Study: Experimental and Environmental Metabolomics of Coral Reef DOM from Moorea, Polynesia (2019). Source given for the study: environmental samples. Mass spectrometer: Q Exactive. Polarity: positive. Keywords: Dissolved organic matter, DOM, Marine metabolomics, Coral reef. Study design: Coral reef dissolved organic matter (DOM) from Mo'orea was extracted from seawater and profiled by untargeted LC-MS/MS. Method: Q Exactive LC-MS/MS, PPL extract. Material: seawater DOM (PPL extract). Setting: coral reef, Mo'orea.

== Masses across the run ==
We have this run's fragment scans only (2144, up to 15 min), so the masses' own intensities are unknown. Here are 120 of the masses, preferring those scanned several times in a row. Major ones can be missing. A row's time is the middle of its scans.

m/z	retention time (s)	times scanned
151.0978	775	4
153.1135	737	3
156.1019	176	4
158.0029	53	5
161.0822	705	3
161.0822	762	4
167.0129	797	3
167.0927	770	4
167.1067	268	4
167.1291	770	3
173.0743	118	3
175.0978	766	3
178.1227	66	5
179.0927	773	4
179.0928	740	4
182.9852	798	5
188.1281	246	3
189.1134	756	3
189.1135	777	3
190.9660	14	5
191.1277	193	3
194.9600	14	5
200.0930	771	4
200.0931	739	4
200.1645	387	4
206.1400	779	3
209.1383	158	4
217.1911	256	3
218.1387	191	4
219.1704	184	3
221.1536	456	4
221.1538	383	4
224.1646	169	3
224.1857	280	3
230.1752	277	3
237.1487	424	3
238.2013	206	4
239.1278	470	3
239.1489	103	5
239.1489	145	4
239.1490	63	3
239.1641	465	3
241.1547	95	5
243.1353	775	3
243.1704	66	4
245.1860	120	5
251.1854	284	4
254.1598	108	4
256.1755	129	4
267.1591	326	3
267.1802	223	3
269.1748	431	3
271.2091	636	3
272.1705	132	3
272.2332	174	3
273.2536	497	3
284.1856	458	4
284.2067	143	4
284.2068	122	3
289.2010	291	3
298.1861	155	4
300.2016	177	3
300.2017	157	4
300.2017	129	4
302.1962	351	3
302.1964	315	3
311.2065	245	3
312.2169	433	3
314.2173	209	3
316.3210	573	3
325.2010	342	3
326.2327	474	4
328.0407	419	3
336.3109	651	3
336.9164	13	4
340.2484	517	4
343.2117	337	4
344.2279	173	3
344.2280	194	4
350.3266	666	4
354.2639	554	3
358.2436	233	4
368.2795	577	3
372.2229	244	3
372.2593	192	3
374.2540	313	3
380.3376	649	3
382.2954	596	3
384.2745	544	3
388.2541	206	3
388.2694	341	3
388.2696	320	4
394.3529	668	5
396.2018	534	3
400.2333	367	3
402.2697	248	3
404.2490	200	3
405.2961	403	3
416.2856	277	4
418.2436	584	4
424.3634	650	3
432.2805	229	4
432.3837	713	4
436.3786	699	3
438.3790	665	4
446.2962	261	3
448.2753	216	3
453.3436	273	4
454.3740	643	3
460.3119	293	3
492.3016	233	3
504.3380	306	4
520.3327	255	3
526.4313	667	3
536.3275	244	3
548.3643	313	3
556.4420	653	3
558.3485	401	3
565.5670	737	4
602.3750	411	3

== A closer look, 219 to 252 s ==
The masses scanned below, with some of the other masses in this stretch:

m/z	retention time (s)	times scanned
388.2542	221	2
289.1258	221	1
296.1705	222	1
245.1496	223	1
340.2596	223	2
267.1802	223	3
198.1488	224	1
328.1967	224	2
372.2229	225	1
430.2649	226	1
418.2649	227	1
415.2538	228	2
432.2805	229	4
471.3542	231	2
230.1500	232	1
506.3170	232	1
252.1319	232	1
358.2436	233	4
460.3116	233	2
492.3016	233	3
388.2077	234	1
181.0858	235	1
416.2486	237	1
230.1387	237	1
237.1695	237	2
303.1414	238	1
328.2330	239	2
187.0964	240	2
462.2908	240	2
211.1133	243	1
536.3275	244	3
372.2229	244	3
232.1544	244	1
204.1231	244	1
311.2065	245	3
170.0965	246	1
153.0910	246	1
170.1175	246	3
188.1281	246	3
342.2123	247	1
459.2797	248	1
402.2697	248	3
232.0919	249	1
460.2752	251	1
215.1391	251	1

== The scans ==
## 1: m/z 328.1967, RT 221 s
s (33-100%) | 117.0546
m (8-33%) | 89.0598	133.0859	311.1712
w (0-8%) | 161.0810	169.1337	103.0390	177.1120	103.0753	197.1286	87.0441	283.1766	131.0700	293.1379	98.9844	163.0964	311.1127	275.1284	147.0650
Likely formula C13H26O8 ([M+NH4]+, ion C13H30NO8+). Estimated probability 0.99.
Assigned peaks:
m/z 311.1712 C13H27O8+ (loss of NH3)
m/z 177.1120 C8H17O4+
m/z 161.0810 C7H13O4+
m/z 133.0859 C6H13O3+
m/z 117.0546 C5H9O3+
m/z 103.0753 C5H11O2+
m/z 103.0390 C4H7O3+
m/z 89.0598 C4H9O2+
Possible structures for C13H26O8 [M+NH4]+ (probability):
O=COCCOCCOCCOCCOCCOCCO (0.45)
COC(=O)COCCOCCOCCOCCOCCO (0.11)
not listed (0.44)

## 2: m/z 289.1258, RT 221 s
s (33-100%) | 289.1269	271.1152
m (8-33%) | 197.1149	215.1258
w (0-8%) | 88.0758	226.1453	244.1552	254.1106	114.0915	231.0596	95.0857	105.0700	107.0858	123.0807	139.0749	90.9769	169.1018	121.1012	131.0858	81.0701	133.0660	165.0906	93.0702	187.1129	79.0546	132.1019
Best ion formula, uncertain: C11H22NaO7+. Estimated probability 0.56.
Assigned peaks:
m/z 289.1269 C11H22NaO7+ precursor
m/z 271.1152 C11H20NaO6+ (loss of H2O)
m/z 215.1258 C9H20NaO4+ (loss of C2H2O3)
m/z 197.1149 C9H18NaO3+ (loss of C2H4O4)

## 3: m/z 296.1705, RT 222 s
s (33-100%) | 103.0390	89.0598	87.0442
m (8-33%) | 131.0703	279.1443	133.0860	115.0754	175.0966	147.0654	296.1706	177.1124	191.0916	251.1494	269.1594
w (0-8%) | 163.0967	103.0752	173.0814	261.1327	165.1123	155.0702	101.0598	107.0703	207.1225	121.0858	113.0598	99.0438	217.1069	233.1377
[M+NH4]+ of C12H22O7; best candidate, uncertain: 1,4,7,10,13,16-hexaoxacyclooctadecan-2-one, O=C1COCCOCCOCCOCCOCCO1. Estimated probability 0.66.
Assigned peaks:
m/z 296.1706 C12H26NO7+ precursor
m/z 279.1443 C12H23O7+ (loss of NH3)
m/z 269.1594 C11H25O7+ (loss of HCN)
m/z 261.1327 C12H21O6+ (loss of H2O + NH3)
m/z 251.1494 C11H23O6+ (loss of CH3NO)
m/z 191.0916 C8H15O5+
m/z 177.1124 C8H17O4+
m/z 175.0966 C8H15O4+
m/z 165.1123 C7H17O4+
m/z 163.0967 C7H15O4+
m/z 147.0654 C6H11O4+
m/z 133.0860 C6H13O3+
m/z 131.0703 C6H11O3+
m/z 115.0754 C6H11O2+
m/z 103.0752 C5H11O2+
m/z 103.0390 C4H7O3+
m/z 89.0598 C4H9O2+
m/z 87.0442 C4H7O2+
Possible structures for C12H22O7 [M+NH4]+ (probability):
1,4,7,10,13,16-hexaoxacyclooctadecan-2-one, O=C1COCCOCCOCCOCCOCCO1 (0.66)
not listed (0.34)

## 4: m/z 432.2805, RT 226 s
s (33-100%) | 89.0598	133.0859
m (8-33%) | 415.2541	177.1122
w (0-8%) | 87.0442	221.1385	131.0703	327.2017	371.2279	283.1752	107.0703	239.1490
Likely Nonaethylene glycol, OCCOCCOCCOCCOCCOCCOCCOCCOCCO (C18H38O10, [M+NH4]+). Estimated probability 0.88. Likely class: Organooxygen compounds.
Assigned peaks:
m/z 415.2541 C18H39O10+ (loss of NH3)
m/z 177.1122 C8H17O4+
m/z 133.0859 C6H13O3+
m/z 89.0598 C4H9O2+
m/z 87.0442 C4H7O2+
Possible structures for C18H38O10 [M+NH4]+ (probability):
Nonaethylene glycol, OCCOCCOCCOCCOCCOCCOCCOCCOCCO (0.88)
not listed (0.12)

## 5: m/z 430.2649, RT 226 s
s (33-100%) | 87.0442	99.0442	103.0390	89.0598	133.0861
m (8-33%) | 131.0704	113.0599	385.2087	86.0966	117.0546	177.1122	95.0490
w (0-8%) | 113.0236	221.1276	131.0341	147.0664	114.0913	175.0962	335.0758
Likely formula C18H36O10 ([M+NH4]+, ion C18H40NO10+). Estimated probability 0.80.
Assigned peaks:
m/z 177.1122 C8H17O4+
m/z 175.0962 C8H15O4+
m/z 133.0861 C6H13O3+
m/z 131.0704 C6H11O3+
m/z 131.0341 C5H7O4+
m/z 117.0546 C5H9O3+
m/z 113.0599 C6H9O2+
m/z 113.0236 C5H5O3+
m/z 103.0390 C4H7O3+
m/z 99.0442 C5H7O2+
m/z 95.0490 C6H7O+
m/z 89.0598 C4H9O2+
m/z 87.0442 C4H7O2+
Possible structures for C18H36O10 [M+NH4]+ (probability):
CCOC(=O)COCCOCCOCCOCCOCCOCCOCCO (0.11)
COC(=O)CCOCCOCCOCCOCCOCCOCCOCCO (0.06)
not listed (0.83)

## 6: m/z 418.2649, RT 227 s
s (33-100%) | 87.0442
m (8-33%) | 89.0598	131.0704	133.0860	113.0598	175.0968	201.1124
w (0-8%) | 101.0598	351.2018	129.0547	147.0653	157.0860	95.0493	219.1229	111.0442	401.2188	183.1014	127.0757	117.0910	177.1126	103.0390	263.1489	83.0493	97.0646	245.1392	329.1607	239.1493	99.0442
Tentatively COC(O)COCCOCCOCCOCCOCCOCCOCCO or a related isomer (C17H36O10, [M+NH4]+). Estimated probability 0.50.
Assigned peaks:
m/z 351.2018 C16H31O8+
m/z 201.1124 C10H17O4+
m/z 175.0968 C8H15O4+
m/z 133.0860 C6H13O3+
m/z 131.0704 C6H11O3+
m/z 129.0547 C6H9O3+
m/z 113.0598 C6H9O2+
m/z 101.0598 C5H9O2+
m/z 89.0598 C4H9O2+
m/z 87.0442 C4H7O2+
Possible structures for C17H36O10 [M+NH4]+ (probability):
COC(O)COCCOCCOCCOCCOCCOCCOCCO (0.17)
not listed (0.83)

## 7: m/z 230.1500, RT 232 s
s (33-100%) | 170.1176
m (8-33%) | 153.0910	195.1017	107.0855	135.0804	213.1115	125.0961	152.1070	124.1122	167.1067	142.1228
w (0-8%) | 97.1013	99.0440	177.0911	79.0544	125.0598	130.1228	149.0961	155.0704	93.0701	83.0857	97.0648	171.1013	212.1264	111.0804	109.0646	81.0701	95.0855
Likely formula C10H19N3O3 ([M+H]+, ion C10H20N3O3+). Estimated probability 0.71.
Assigned peaks:
m/z 170.1176 C9H16NO2+ (loss of CH4N2O)
m/z 153.0910 C9H13O2+ (loss of CH7N3O)
m/z 152.1070 C9H14NO+ (loss of CH6N2O2)
m/z 142.1228 C8H16NO+ (loss of C2H4N2O2)
m/z 135.0804 C9H11O+
m/z 125.0961 C8H13O+
m/z 125.0598 C7H9O2+
m/z 124.1122 C8H14N+
m/z 107.0855 C8H11+
m/z 99.0440 C5H7O2+
m/z 97.1013 C7H13+
m/z 79.0544 C6H7+
Possible structures for C10H19N3O3 [M+H]+ (probability):
NC(=O)CCCCCCCC(=O)NC(N)=O (in silico) (0.19)
not listed (0.81)

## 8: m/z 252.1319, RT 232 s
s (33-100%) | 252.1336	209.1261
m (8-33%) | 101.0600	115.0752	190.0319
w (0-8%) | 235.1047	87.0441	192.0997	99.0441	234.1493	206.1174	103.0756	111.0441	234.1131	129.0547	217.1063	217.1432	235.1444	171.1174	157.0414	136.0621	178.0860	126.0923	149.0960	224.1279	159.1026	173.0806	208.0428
Comes out with scan 7, and the two masses fit one molecule, C10H19N3O3, as [M+H]+ there and [M+Na]+ here. From this scan alone: Precursor loses NH3 to 235.1047, HNCO to 209.1261. By mass alone: 129.0547 C6H9O3+, 115.0752 C6H11O2+, 111.0441 C6H7O2+, 103.0756 C5H11O2+, 101.0600 C5H9O2+, 99.0441 C5H7O2+, 87.0441 C4H7O2+. Formula candidates: C10H19N3NaO3+ 0.42.

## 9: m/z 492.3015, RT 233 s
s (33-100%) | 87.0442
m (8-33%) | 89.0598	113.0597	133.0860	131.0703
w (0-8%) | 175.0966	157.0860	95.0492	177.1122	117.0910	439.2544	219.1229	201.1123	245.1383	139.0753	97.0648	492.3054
Tentatively OCCOCCOCCOCCOCCOOCCOCCOCCOCCOCCO or a related isomer (C20H42O12, [M+NH4]+). Estimated probability 0.52. Likely class: Organooxygen compounds.
Assigned peaks:
m/z 492.3054 C20H46NO12+ precursor
m/z 175.0966 C8H15O4+
m/z 157.0860 C8H13O3+
m/z 133.0860 C6H13O3+
m/z 131.0703 C6H11O3+
m/z 113.0597 C6H9O2+
m/z 95.0492 C6H7O+
m/z 89.0598 C4H9O2+
m/z 87.0442 C4H7O2+
Possible structures for C20H42O12 [M+NH4]+ (probability):
OCCOCCOCCOCCOCCOOCCOCCOCCOCCOCCO (0.20)
not listed (0.80)

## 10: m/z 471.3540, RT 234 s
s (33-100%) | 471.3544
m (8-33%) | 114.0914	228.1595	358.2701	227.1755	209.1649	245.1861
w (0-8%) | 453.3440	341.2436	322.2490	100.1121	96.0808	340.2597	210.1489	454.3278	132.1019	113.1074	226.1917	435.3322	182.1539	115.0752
[M+H]+ of C24H46N4O5; best candidate, uncertain: NCCCCCC(=O)NCCCCCC(=O)NCCCCCC(=O)NCCCCCC(=O)O. Estimated probability 0.60. Likely class: Fatty Acyls.
Assigned peaks:
m/z 471.3544 C24H47N4O5+ precursor
m/z 454.3278 C24H44N3O5+ (loss of NH3)
m/z 453.3440 C24H45N4O4+ (loss of H2O)
m/z 435.3322 C24H43N4O3+ (loss of 2 H2O)
m/z 358.2701 C18H36N3O4+
m/z 341.2436 C18H33N2O4+
m/z 340.2597 C18H34N3O3+
m/z 322.2490 C18H32N3O2+
m/z 245.1861 C12H25N2O3+
m/z 228.1595 C12H22NO3+
m/z 227.1755 C12H23N2O2+
m/z 226.1917 C12H24N3O+
m/z 210.1489 C12H20NO2+
m/z 209.1649 C12H21N2O+
m/z 132.1019 C6H14NO2+
m/z 114.0914 C6H12NO+
m/z 113.1074 C6H13N2+
m/z 100.1121 C6H14N+
m/z 96.0808 C6H10N+
Possible structures for C24H46N4O5 [M+H]+ (probability):
NCCCCCC(=O)NCCCCCC(=O)NCCCCCC(=O)NCCCCCC(=O)O (0.60)
not listed (0.40)

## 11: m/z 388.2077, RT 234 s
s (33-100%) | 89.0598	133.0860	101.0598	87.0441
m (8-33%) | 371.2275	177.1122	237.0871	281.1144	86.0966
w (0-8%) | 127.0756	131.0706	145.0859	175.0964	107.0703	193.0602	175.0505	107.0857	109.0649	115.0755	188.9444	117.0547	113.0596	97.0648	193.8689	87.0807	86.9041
By mass alone: 145.0859 C7H13O3+, 133.0860 C6H13O3+, 131.0706 C6H11O3+, 127.0756 C7H11O2+, 107.0857 C8H11+, 107.0703 C4H11O3+, 101.0598 C5H9O2+, 89.0598 C4H9O2+, 87.0441 C4H7O2+, 86.0966 C5H12N+. Formula candidates: C17H30N3O7+ 0.37.

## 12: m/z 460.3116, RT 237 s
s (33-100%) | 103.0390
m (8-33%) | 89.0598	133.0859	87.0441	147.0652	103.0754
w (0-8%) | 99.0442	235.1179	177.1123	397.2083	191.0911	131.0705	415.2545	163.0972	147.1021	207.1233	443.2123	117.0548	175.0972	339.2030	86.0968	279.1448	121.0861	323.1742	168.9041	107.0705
Likely formula C20H42O10 ([M+NH4]+, ion C20H46NO10+). Estimated probability 0.76. Likely class: Organooxygen compounds.
Assigned peaks:
m/z 415.2545 C18H39O10+ (loss of C2H7N)
m/z 235.1179 C10H19O6+
m/z 191.0911 C8H15O5+
m/z 177.1123 C8H17O4+
m/z 147.0652 C6H11O4+
m/z 133.0859 C6H13O3+
m/z 131.0705 C6H11O3+
m/z 103.0754 C5H11O2+
m/z 103.0390 C4H7O3+
m/z 99.0442 C5H7O2+
m/z 89.0598 C4H9O2+
m/z 87.0441 C4H7O2+
Possible structures for C20H42O10 [M+NH4]+ (probability):
PEG-10EO, CCOCCOCCOCCOCCOCCOCCOCCOCCOCCO (0.12)
not listed (0.88)

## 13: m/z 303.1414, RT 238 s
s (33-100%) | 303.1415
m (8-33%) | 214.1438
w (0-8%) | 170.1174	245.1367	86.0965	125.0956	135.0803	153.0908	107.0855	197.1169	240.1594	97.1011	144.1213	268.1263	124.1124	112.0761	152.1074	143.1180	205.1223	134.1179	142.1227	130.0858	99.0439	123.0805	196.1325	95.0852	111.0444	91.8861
Best ion formula, uncertain: C12H24NaO7+. This ion alone may not settle the call.

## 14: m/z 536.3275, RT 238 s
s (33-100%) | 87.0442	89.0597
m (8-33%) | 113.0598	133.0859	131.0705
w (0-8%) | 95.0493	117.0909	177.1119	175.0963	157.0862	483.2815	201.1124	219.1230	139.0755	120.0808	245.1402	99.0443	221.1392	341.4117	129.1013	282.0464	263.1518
Likely formula C22H46O13 ([M+NH4]+, ion C22H50NO13+). Estimated probability 0.84. Likely class: Organooxygen compounds.
Assigned peaks:
m/z 177.1119 C8H17O4+
m/z 175.0963 C8H15O4+
m/z 157.0862 C8H13O3+
m/z 133.0859 C6H13O3+
m/z 131.0705 C6H11O3+
m/z 117.0909 C6H13O2+
m/z 113.0598 C6H9O2+
m/z 95.0493 C6H7O+
m/z 89.0597 C4H9O2+
m/z 87.0442 C4H7O2+

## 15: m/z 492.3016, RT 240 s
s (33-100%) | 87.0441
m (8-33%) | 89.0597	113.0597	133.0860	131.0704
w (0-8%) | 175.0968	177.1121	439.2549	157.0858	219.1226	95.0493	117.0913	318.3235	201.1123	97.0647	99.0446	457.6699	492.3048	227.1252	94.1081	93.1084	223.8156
Tentatively OCCOCCOCCOCCOCCOOCCOCCOCCOCCOCCO or a related isomer (C20H42O12, [M+NH4]+). Estimated probability 0.52. Likely class: Organooxygen compounds.
Assigned peaks:
m/z 492.3048 C20H46NO12+ precursor
m/z 439.2549 C20H39O10+ (loss of 2 H2O + NH3)
m/z 177.1121 C8H17O4+
m/z 175.0968 C8H15O4+
m/z 133.0860 C6H13O3+
m/z 131.0704 C6H11O3+
m/z 113.0597 C6H9O2+
m/z 89.0597 C4H9O2+
m/z 87.0441 C4H7O2+
Possible structures for C20H42O12 [M+NH4]+ (probability):
OCCOCCOCCOCCOCCOOCCOCCOCCOCCOCCO (0.20)
not listed (0.80)

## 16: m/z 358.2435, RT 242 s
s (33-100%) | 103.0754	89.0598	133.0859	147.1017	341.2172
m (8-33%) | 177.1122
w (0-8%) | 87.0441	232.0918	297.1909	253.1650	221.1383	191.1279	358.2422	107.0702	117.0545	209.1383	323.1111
Likely COCCOCCOCCOCCOCCOCCOCCO (C15H32O8, [M+NH4]+). Estimated probability 0.76.
Assigned peaks:
m/z 358.2422 C15H36NO8+ precursor
m/z 341.2172 C15H33O8+ (loss of NH3)
m/z 177.1122 C8H17O4+
m/z 147.1017 C7H15O3+
m/z 133.0859 C6H13O3+
m/z 103.0754 C5H11O2+
m/z 89.0598 C4H9O2+
m/z 87.0441 C4H7O2+
Possible structures for C15H32O8 [M+NH4]+ (probability):
COCCOCCOCCOCCOCCOCCOCCO (0.76)
not listed (0.24)

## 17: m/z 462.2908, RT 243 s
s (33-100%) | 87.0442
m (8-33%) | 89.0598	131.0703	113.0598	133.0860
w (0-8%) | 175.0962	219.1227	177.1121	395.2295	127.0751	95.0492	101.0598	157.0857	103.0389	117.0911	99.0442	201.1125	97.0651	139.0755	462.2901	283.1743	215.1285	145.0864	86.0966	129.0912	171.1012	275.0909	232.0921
Likely formula C19H40O11 ([M+NH4]+, ion C19H44NO11+). Estimated probability 0.75. Likely class: Organooxygen compounds.
Assigned peaks:
m/z 462.2901 C19H44NO11+ precursor
m/z 219.1227 C10H19O5+
m/z 177.1121 C8H17O4+
m/z 175.0962 C8H15O4+
m/z 133.0860 C6H13O3+
m/z 131.0703 C6H11O3+
m/z 127.0751 C7H11O2+
m/z 113.0598 C6H9O2+
m/z 101.0598 C5H9O2+
m/z 95.0492 C6H7O+
m/z 89.0598 C4H9O2+
m/z 87.0442 C4H7O2+
Possible structures for C19H40O11 [M+NH4]+ (probability):
COC(O)COCCOCCOCCOCCOCCOCCOCCOCCO (0.18)
OCCOCCOCCOCCOCCOCCOCCOCCOCCOCO (0.05)
not listed (0.77)

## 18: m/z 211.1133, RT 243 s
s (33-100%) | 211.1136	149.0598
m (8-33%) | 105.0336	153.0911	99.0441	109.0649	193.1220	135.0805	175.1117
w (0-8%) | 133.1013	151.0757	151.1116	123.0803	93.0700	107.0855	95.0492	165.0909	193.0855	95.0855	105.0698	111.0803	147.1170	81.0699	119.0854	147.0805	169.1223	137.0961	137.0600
By mass alone: 151.1116 C10H15O+, 147.1170 C11H15+, 137.0961 C9H13O+, 135.0805 C9H11O+, 133.1013 C10H13+, 123.0803 C8H11O+, 119.0854 C9H11+, 111.0803 C7H11O+, 109.0649 C7H9O+, 107.0855 C8H11+, 105.0698 C8H9+, 95.0855 C7H11+, 95.0492 C6H7O+, 93.0700 C7H9+, 81.0699 C6H9+.

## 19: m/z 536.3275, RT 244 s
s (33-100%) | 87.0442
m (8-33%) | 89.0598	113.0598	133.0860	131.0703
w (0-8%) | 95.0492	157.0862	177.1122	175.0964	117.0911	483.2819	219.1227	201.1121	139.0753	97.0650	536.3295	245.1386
Likely formula C22H46O13 ([M+NH4]+, ion C22H50NO13+). Estimated probability 0.84. Likely class: Organooxygen compounds.
Assigned peaks:
m/z 536.3295 C22H50NO13+ precursor
m/z 177.1122 C8H17O4+
m/z 175.0964 C8H15O4+
m/z 157.0862 C8H13O3+
m/z 133.0860 C6H13O3+
m/z 131.0703 C6H11O3+
m/z 113.0598 C6H9O2+
m/z 95.0492 C6H7O+
m/z 89.0598 C4H9O2+
m/z 87.0442 C4H7O2+

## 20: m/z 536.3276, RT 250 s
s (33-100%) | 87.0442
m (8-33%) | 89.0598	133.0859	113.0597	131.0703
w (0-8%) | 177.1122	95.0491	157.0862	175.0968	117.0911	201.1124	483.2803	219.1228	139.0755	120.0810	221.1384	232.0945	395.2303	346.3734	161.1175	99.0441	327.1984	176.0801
Likely formula C22H46O13 ([M+NH4]+, ion C22H50NO13+). Estimated probability 0.84. Likely class: Organooxygen compounds.
Assigned peaks:
m/z 177.1122 C8H17O4+
m/z 175.0968 C8H15O4+
m/z 157.0862 C8H13O3+
m/z 133.0859 C6H13O3+
m/z 131.0703 C6H11O3+
m/z 117.0911 C6H13O2+
m/z 113.0597 C6H9O2+
m/z 95.0491 C6H7O+
m/z 89.0598 C4H9O2+
m/z 87.0442 C4H7O2+

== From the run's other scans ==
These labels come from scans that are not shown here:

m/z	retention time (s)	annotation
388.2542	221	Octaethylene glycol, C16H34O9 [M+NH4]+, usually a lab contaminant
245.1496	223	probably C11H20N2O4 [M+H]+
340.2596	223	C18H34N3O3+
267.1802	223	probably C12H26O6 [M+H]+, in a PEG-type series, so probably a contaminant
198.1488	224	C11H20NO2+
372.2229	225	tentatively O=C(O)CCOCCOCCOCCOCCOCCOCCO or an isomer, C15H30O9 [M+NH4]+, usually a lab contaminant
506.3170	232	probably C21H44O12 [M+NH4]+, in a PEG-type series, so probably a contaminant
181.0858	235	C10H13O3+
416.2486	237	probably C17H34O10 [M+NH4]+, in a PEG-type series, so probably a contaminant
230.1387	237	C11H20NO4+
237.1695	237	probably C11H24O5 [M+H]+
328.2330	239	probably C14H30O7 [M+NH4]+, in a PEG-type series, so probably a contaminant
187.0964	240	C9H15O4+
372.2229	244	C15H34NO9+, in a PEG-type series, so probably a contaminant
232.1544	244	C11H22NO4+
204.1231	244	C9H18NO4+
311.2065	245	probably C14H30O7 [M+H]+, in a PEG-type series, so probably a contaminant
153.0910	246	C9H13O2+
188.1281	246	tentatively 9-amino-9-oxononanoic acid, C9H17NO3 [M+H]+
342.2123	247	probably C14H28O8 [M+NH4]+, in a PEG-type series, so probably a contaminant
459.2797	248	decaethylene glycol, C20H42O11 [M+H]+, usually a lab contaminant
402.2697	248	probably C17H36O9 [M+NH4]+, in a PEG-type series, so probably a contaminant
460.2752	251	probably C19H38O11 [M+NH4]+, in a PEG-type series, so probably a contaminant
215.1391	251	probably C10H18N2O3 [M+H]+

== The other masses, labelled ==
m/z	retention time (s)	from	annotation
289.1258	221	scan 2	tentatively C11H22NaO7+
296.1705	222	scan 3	tentatively 1,4,7,10,13,16-hexaoxacyclooctadecan-2-one, C12H22O7 [M+NH4]+, usually a lab contaminant
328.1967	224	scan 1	probably C13H26O8 [M+NH4]+, in a PEG-type series, so probably a contaminant
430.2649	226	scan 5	probably C18H36O10 [M+NH4]+
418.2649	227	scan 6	tentatively COC(O)COCCOCCOCCOCCOCCOCCOCCO or an isomer, C17H36O10 [M+NH4]+, usually a lab contaminant
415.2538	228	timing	probably [M+H]+ of the molecule that gives 432.2805 (likely Nonaethylene glycol), usually a lab contaminant
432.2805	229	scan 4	likely Nonaethylene glycol, C18H38O10 [M+NH4]+, usually a lab contaminant
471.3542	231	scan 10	tentatively NCCCCCC(=O)NCCCCCC(=O)NCCCCCC(=O)NCCCCCC(=O)O, C24H46N4O5 [M+H]+, usually a lab contaminant
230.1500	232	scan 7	probably C10H19N3O3 [M+H]+
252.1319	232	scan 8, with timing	probably [M+Na]+ of the molecule that gives 230.1500 (C10H19N3O3)
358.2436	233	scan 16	likely COCCOCCOCCOCCOCCOCCOCCO, C15H32O8 [M+NH4]+, usually a lab contaminant
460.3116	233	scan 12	probably C20H42O10 [M+NH4]+, in a PEG-type series, so probably a contaminant
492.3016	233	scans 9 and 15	tentatively OCCOCCOCCOCCOCCOOCCOCCOCCOCCOCCO or an isomer, C20H42O12 [M+NH4]+, usually a lab contaminant
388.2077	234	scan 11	unassigned
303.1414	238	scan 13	tentatively C12H24NaO7+
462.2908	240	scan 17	probably C19H40O11 [M+NH4]+, in a PEG-type series, so probably a contaminant
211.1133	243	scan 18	unassigned
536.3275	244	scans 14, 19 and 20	probably C22H46O13 [M+NH4]+, in a PEG-type series, so probably a contaminant
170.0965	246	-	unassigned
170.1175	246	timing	probably [M+H-H2O]+ of the molecule that gives 188.1281 (tentatively 9-amino-9-oxononanoic acid)
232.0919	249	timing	probably [M+2Na-H]+ of the molecule that gives 188.1281 (tentatively 9-amino-9-oxononanoic acid)

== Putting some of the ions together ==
- At 229 s, 2 masses probably come from one molecule, likely Nonaethylene glycol (C18H38O10), usually a lab contaminant: 432.2805 [M+NH4]+ and 415.2538 [M+H]+.
- At 232 s, 2 masses probably come from one molecule, C10H19N3O3: 230.1500 [M+H]+ and 252.1319 [M+Na]+.
- At 246 s, 3 masses probably come from one molecule, tentatively 9-amino-9-oxononanoic acid (C9H17NO3): 188.1281 [M+H]+, 170.1175 [M+H-H2O]+ and 232.0919 [M+2Na-H]+.